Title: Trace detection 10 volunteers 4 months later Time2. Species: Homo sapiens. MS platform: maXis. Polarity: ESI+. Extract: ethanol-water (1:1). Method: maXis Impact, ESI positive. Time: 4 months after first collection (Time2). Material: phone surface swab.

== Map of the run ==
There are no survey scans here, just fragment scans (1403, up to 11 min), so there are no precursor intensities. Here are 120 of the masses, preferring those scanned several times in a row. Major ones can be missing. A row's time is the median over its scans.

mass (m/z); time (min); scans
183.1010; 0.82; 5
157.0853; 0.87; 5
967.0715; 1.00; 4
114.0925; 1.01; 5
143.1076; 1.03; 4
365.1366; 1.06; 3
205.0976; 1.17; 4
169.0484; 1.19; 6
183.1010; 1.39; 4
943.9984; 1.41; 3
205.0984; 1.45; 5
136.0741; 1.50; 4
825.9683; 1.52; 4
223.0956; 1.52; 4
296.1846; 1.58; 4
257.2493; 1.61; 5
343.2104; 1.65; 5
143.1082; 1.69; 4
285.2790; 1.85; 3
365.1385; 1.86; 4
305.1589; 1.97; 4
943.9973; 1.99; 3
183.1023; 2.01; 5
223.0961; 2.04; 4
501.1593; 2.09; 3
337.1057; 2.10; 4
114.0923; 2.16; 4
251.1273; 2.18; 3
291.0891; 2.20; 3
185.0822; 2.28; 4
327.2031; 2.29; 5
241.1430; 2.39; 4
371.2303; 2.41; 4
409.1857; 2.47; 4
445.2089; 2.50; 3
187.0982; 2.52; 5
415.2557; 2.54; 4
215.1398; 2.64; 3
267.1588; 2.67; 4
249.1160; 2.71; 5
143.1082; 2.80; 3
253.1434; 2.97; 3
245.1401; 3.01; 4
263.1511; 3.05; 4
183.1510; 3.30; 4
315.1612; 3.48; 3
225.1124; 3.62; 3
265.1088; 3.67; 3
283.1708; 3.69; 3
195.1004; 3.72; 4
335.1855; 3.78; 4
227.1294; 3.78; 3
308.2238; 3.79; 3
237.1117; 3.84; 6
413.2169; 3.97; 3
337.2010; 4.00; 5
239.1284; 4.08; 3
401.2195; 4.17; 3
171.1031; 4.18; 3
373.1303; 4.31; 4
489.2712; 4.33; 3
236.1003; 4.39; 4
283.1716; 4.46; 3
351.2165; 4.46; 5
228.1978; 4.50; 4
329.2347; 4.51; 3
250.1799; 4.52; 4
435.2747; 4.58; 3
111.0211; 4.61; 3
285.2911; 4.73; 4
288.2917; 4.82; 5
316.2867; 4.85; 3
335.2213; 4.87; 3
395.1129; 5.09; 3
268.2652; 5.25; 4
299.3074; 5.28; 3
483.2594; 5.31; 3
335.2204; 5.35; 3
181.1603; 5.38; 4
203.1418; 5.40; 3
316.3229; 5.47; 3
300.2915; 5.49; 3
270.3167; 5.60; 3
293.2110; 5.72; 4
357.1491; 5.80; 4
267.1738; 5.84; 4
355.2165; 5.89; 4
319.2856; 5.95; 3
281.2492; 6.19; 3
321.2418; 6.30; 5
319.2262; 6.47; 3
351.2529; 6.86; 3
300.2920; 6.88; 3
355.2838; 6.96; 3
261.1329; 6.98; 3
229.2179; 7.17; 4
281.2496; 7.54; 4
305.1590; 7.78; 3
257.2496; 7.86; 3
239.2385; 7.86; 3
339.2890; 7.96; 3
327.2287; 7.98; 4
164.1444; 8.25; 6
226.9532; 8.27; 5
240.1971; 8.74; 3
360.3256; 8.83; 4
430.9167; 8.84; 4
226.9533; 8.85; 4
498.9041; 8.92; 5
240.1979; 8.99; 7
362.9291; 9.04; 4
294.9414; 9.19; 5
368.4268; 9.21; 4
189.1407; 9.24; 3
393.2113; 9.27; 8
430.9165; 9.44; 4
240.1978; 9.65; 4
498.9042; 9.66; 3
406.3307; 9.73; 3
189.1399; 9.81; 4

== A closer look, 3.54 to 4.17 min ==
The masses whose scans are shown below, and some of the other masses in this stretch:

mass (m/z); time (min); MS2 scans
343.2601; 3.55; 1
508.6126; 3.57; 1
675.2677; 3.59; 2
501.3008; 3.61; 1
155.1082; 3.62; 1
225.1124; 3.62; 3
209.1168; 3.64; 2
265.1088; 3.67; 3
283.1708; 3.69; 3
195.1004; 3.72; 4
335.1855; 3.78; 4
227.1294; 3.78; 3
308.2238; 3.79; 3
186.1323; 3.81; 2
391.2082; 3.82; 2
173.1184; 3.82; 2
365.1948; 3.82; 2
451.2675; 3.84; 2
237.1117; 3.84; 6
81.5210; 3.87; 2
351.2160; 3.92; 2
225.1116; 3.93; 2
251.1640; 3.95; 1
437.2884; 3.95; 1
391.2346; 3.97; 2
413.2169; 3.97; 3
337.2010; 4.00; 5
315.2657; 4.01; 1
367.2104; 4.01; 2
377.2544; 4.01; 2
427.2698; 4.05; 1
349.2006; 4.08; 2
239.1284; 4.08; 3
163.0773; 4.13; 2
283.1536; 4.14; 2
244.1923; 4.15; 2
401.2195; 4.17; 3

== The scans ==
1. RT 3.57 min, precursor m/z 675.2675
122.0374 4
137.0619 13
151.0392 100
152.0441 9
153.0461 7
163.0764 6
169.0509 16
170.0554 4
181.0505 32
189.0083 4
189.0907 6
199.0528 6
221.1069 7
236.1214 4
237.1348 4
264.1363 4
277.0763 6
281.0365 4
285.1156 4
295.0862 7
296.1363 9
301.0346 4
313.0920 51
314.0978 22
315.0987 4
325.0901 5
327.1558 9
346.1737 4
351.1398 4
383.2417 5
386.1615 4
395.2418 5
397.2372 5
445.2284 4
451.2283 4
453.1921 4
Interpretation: [M+H]+ of C34H42O14; a weak lead is COc1cc(CC(CO)C(CO)Cc2ccc(OC3OC(COC(=O)c4ccc(O)c(OC)c4)C(O)C(O)C3O)c(OC)c2)ccc1O or something close to it.
Assigned peaks:
- 151.0392 C8H7O3+
- 163.0764 C10H11O2+
- 169.0509 C8H9O4+
- 181.0505 C9H9O4+
- 189.0907 C12H13O2+
- 277.0763 C7H17O11+
- 285.1156 C10H21O9+
- 301.0346 C15H9O7+
- 313.0920 C14H17O8+
- 325.0901 C15H17O8+
- 327.1558 C20H23O4+
- 383.2417 C21H35O6+
- 395.2418 C22H35O6+
- 397.2372 C25H33O4+
Possible structures for C34H42O14 [M+H]+ (probability):
- COc1cc(CC(CO)C(CO)Cc2ccc(OC3OC(COC(=O)c4ccc(O)c(OC)c4)C(O)C(O)C3O)c(OC)c2)ccc1O 0.44
- something else 0.56

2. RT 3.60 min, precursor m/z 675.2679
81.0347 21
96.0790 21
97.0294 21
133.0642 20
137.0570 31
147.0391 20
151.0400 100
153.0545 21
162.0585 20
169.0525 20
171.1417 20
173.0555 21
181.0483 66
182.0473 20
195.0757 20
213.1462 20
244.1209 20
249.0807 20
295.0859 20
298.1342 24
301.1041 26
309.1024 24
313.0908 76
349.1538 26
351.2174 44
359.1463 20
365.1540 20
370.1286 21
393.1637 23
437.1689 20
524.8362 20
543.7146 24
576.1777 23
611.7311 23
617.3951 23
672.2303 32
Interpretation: Tentative composition C34H43O14+.
Assigned peaks:
- 81.0347 C5H5O+
- 97.0294 C5H5O2+
- 133.0642 C9H9O+
- 151.0400 C8H7O3+
- 153.0545 C8H9O3+
- 181.0483 C9H9O4+
- 213.1462 C12H21O3+
- 313.0908 C14H17O8+
- 351.2174 C20H31O5+
- 365.1540 C26H21O2+
- 393.1637 C13H29O13+
- 437.1689 C18H29O12+
Possible structures for C34H42O14 [M+H]+ (probability):
- COc1cc(CC(CO)C(CO)Cc2ccc(OC3OC(COC(=O)c4ccc(O)c(OC)c4)C(O)C(O)C3O)c(OC)c2)ccc1O 0.20
- something else 0.80

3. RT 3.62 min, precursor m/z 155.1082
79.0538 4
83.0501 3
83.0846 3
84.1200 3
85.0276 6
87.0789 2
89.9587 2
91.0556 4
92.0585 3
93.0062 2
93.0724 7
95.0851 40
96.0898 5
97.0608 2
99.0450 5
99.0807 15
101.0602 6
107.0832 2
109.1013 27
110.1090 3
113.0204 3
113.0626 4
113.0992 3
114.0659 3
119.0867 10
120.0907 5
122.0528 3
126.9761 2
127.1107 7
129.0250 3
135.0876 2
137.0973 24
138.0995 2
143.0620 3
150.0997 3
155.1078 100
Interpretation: Likely formula C9H14O2 ([M+H]+, ion C9H15O2+).
Assigned peaks:
- 79.0538 C6H7+ (loss of C3H8O2)
- 83.0501 C5H7O+ (loss of C4H8O)
- 83.0846 C6H11+ (loss of C3H4O2)
- 85.0276 C4H5O2+ (loss of C5H10)
- 87.0789 C5H11O+ (loss of C4H4O)
- 91.0556 C7H7+
- 95.0851 C7H11+ (loss of C2H4O2)
- 99.0450 C5H7O2+ (loss of C4H8)
- 99.0807 C6H11O+ (loss of C3H4O)
- 101.0602 C5H9O2+ (loss of C4H6)
- 109.1013 C8H13+ (loss of CH2O2)
- 119.0867 C9H11+ (loss of 2 H2O)
- 127.1107 C8H15O+ (loss of CO)
- 137.0973 C9H13O+ (loss of H2O)
- 155.1078 C9H15O2+ precursor
Possible structures for C9H14O2 [M+H]+ (probability):
- 5-pent-1-enyloxolan-2-one, CCCC=CC1CCC(=O)O1 0.13
- 5-(3-methylbut-1-enyl)oxolan-2-one, CC(C)C=CC1CCC(=O)O1 0.04
- something else 0.83

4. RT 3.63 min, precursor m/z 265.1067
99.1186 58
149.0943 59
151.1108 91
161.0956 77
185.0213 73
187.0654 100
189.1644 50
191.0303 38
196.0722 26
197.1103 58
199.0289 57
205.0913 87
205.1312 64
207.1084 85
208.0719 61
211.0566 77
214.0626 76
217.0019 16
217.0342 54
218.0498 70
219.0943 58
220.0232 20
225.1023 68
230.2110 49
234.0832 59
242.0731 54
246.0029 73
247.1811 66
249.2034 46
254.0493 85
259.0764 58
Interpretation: Tentative composition C14H17O5+. A better scan would help confirm this. Some main peaks are unassigned, so the spectrum may be mixed.

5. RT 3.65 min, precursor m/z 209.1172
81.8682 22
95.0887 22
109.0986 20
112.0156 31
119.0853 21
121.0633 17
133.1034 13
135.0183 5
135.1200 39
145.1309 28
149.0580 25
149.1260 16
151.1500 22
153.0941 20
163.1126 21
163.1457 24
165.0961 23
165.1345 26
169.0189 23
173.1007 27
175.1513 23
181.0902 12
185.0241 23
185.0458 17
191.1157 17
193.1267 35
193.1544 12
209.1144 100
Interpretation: Tentative composition C12H17O3+. Some main peaks are unassigned, so the spectrum may be mixed.

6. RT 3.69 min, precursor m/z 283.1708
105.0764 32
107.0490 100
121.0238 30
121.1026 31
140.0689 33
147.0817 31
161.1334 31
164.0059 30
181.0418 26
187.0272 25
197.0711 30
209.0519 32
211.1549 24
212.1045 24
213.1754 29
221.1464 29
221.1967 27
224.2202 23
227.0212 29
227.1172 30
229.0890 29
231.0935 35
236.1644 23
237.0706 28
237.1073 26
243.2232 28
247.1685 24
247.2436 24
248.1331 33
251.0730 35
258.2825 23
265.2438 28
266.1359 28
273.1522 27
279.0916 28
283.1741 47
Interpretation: Tentative composition C19H23O2+. A better scan would help confirm this. Some main peaks are unassigned, so the spectrum may be mixed.

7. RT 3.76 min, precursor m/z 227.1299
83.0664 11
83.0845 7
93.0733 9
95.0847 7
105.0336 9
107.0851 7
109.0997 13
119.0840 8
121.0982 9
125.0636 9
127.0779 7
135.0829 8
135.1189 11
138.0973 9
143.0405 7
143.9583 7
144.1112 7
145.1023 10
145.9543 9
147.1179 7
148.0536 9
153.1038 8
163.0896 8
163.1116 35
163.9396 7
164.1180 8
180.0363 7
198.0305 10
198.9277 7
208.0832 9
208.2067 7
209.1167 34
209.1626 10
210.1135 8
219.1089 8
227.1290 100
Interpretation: Tentative composition C12H19O4+.

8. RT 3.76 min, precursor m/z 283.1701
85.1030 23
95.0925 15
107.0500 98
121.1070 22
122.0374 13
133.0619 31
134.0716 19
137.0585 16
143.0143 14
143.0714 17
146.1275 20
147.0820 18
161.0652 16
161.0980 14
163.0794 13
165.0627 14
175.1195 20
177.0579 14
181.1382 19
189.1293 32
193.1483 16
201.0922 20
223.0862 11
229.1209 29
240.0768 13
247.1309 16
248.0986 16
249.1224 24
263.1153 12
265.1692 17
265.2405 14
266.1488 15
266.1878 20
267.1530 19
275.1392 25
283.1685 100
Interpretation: Tentative composition C19H23O2+. Some main peaks are unassigned, so the spectrum may be mixed.

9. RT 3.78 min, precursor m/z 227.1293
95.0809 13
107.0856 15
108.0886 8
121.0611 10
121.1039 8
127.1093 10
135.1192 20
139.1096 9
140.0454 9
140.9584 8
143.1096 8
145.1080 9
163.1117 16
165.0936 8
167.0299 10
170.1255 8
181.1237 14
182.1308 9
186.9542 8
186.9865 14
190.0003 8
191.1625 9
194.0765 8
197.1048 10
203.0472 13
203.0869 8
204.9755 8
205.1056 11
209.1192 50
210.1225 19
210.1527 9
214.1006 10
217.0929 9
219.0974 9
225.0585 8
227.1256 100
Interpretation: Tentative composition C12H19O4+.

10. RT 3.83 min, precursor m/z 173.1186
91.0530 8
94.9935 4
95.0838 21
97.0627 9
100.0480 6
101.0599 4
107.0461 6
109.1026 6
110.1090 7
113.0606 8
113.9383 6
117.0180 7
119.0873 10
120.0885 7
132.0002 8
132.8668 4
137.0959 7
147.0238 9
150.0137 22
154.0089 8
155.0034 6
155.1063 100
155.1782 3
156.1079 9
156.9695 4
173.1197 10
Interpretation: Likely formula C9H16O3 ([M+H]+, ion C9H17O3+).
Assigned peaks:
- 91.0530 C7H7+
- 95.0838 C7H11+ (loss of C2H6O3)
- 101.0599 C5H9O2+ (loss of C4H8O)
- 109.1026 C8H13+ (loss of CH2O2 + H2O)
- 113.0606 C6H9O2+ (loss of C3H8O)
- 137.0959 C9H13O+ (loss of 2 H2O)
- 155.1063 C9H15O2+ (loss of H2O)
Possible structures for C9H16O3 [M+H]+ (probability):
- 4-oxononanoic acid, CCCCCC(=O)CCC(=O)O 0.19
- 6-(2-hydroxybutyl)oxan-2-one, CCC(O)CC1CCCC(=O)O1 0.06
- something else 0.75

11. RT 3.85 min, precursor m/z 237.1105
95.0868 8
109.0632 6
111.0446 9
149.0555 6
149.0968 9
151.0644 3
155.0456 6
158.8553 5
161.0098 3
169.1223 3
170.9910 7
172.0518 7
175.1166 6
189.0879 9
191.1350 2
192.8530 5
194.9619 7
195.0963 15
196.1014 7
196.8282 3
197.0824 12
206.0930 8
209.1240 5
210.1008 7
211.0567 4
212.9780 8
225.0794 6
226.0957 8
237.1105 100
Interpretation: Tentative composition C11H18NaO4+. Another ion of the same compound would help confirm this.

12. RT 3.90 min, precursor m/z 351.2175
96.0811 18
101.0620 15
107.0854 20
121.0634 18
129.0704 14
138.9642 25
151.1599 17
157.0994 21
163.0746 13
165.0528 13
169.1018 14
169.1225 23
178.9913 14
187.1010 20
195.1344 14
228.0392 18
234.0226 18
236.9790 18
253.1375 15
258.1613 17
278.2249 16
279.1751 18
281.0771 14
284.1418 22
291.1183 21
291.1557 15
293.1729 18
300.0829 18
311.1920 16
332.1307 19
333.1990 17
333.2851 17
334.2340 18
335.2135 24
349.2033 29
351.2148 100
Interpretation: Tentative composition C20H31O5+.

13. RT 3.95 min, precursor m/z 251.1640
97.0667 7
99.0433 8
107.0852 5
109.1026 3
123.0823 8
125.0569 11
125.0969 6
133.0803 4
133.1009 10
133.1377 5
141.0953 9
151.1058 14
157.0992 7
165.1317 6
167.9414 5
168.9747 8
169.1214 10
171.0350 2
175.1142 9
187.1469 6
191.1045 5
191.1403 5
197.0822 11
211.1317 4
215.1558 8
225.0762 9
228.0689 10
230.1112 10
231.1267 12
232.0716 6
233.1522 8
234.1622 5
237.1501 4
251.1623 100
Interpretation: Tentative composition C15H23O3+.

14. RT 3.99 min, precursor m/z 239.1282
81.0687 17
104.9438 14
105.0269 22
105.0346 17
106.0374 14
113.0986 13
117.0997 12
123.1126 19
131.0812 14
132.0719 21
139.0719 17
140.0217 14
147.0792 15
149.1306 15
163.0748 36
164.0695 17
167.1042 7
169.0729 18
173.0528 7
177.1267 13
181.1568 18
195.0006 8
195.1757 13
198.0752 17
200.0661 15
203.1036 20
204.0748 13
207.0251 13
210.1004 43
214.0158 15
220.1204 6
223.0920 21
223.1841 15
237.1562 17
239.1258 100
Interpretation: Tentative composition C13H19O4+. A better scan would help confirm this. Some main peaks are unassigned, so the spectrum may be mixed.

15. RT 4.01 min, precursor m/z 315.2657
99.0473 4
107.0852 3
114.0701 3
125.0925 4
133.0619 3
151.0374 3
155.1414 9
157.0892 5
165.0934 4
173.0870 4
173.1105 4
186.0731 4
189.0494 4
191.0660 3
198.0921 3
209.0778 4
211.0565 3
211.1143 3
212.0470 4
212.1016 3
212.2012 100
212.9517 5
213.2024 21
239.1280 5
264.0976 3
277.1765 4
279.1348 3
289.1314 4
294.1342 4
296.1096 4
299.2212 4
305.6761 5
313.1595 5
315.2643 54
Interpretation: Tentative composition C17H35N2O3+. A better scan would help confirm this.
Assigned peaks:
- 155.1414 C10H19O+
- 212.2012 C13H26NO+
- 315.2643 C17H35N2O3+ precursor
Possible structures for C17H34N2O3 [M+H]+ (probability):
- 2-[3-(decanoylamino)propyl-dimethylazaniumyl]acetate, CCCCCCCCCC(=O)NCCC[N+](C)(C)CC(=O)[O-] 0.38
- something else 0.62

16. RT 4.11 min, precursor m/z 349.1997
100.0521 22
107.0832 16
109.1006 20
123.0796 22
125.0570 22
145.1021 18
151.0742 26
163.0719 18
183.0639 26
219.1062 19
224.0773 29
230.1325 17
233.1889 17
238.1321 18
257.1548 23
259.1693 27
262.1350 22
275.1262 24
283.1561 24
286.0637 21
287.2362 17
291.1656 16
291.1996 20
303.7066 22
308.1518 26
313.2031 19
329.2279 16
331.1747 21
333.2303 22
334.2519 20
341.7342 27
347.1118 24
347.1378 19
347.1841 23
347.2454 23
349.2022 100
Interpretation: Tentative composition C18H30NaO5+. Another ion of the same compound would help confirm this.

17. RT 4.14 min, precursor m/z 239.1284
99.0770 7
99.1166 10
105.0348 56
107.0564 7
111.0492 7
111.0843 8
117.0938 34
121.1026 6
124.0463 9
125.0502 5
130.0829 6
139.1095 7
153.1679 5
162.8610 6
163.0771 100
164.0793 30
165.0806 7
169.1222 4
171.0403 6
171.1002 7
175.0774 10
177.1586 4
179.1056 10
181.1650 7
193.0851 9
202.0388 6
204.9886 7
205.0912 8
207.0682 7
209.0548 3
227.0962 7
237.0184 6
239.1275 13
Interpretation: Likely formula C13H18O4 ([M+H]+, ion C13H19O4+). Some main peaks are unassigned, so the spectrum may be mixed.

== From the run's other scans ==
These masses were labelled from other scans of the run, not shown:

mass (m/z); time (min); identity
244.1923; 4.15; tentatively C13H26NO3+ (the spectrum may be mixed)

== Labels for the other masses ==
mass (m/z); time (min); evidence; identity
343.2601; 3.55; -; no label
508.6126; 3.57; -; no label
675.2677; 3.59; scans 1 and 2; tentatively COc1cc(CC(CO)C(CO)Cc2ccc(OC3OC(COC(=O)c4ccc(O)c(OC)c4)C(O)C(O)C3O)c(OC)c2)ccc1O or an isomer, C34H42O14 [M+H]+
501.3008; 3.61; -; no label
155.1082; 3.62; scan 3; probably C9H14O2 [M+H]+
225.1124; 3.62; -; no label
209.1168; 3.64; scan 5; tentatively C12H17O3+ (the spectrum may be mixed)
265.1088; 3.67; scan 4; tentatively C14H17O5+ (the spectrum may be mixed)
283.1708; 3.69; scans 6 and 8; tentatively C19H23O2+ (the spectrum may be mixed)
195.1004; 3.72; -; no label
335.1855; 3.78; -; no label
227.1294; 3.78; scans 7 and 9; tentatively C12H19O4+
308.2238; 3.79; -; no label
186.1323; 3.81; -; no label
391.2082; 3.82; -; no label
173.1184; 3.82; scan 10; probably C9H16O3 [M+H]+
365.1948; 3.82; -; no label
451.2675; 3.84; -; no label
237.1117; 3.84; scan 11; tentatively C11H18NaO4+
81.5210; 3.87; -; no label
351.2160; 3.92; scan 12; tentatively C20H31O5+
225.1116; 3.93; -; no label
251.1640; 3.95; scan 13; tentatively C15H23O3+
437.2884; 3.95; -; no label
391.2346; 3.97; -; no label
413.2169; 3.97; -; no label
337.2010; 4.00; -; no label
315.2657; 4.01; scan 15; tentatively C17H35N2O3+
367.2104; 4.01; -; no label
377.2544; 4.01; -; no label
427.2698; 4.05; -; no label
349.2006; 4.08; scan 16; tentatively C18H30NaO5+
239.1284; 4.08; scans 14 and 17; probably C13H18O4 [M+H]+ (the spectrum may be mixed)
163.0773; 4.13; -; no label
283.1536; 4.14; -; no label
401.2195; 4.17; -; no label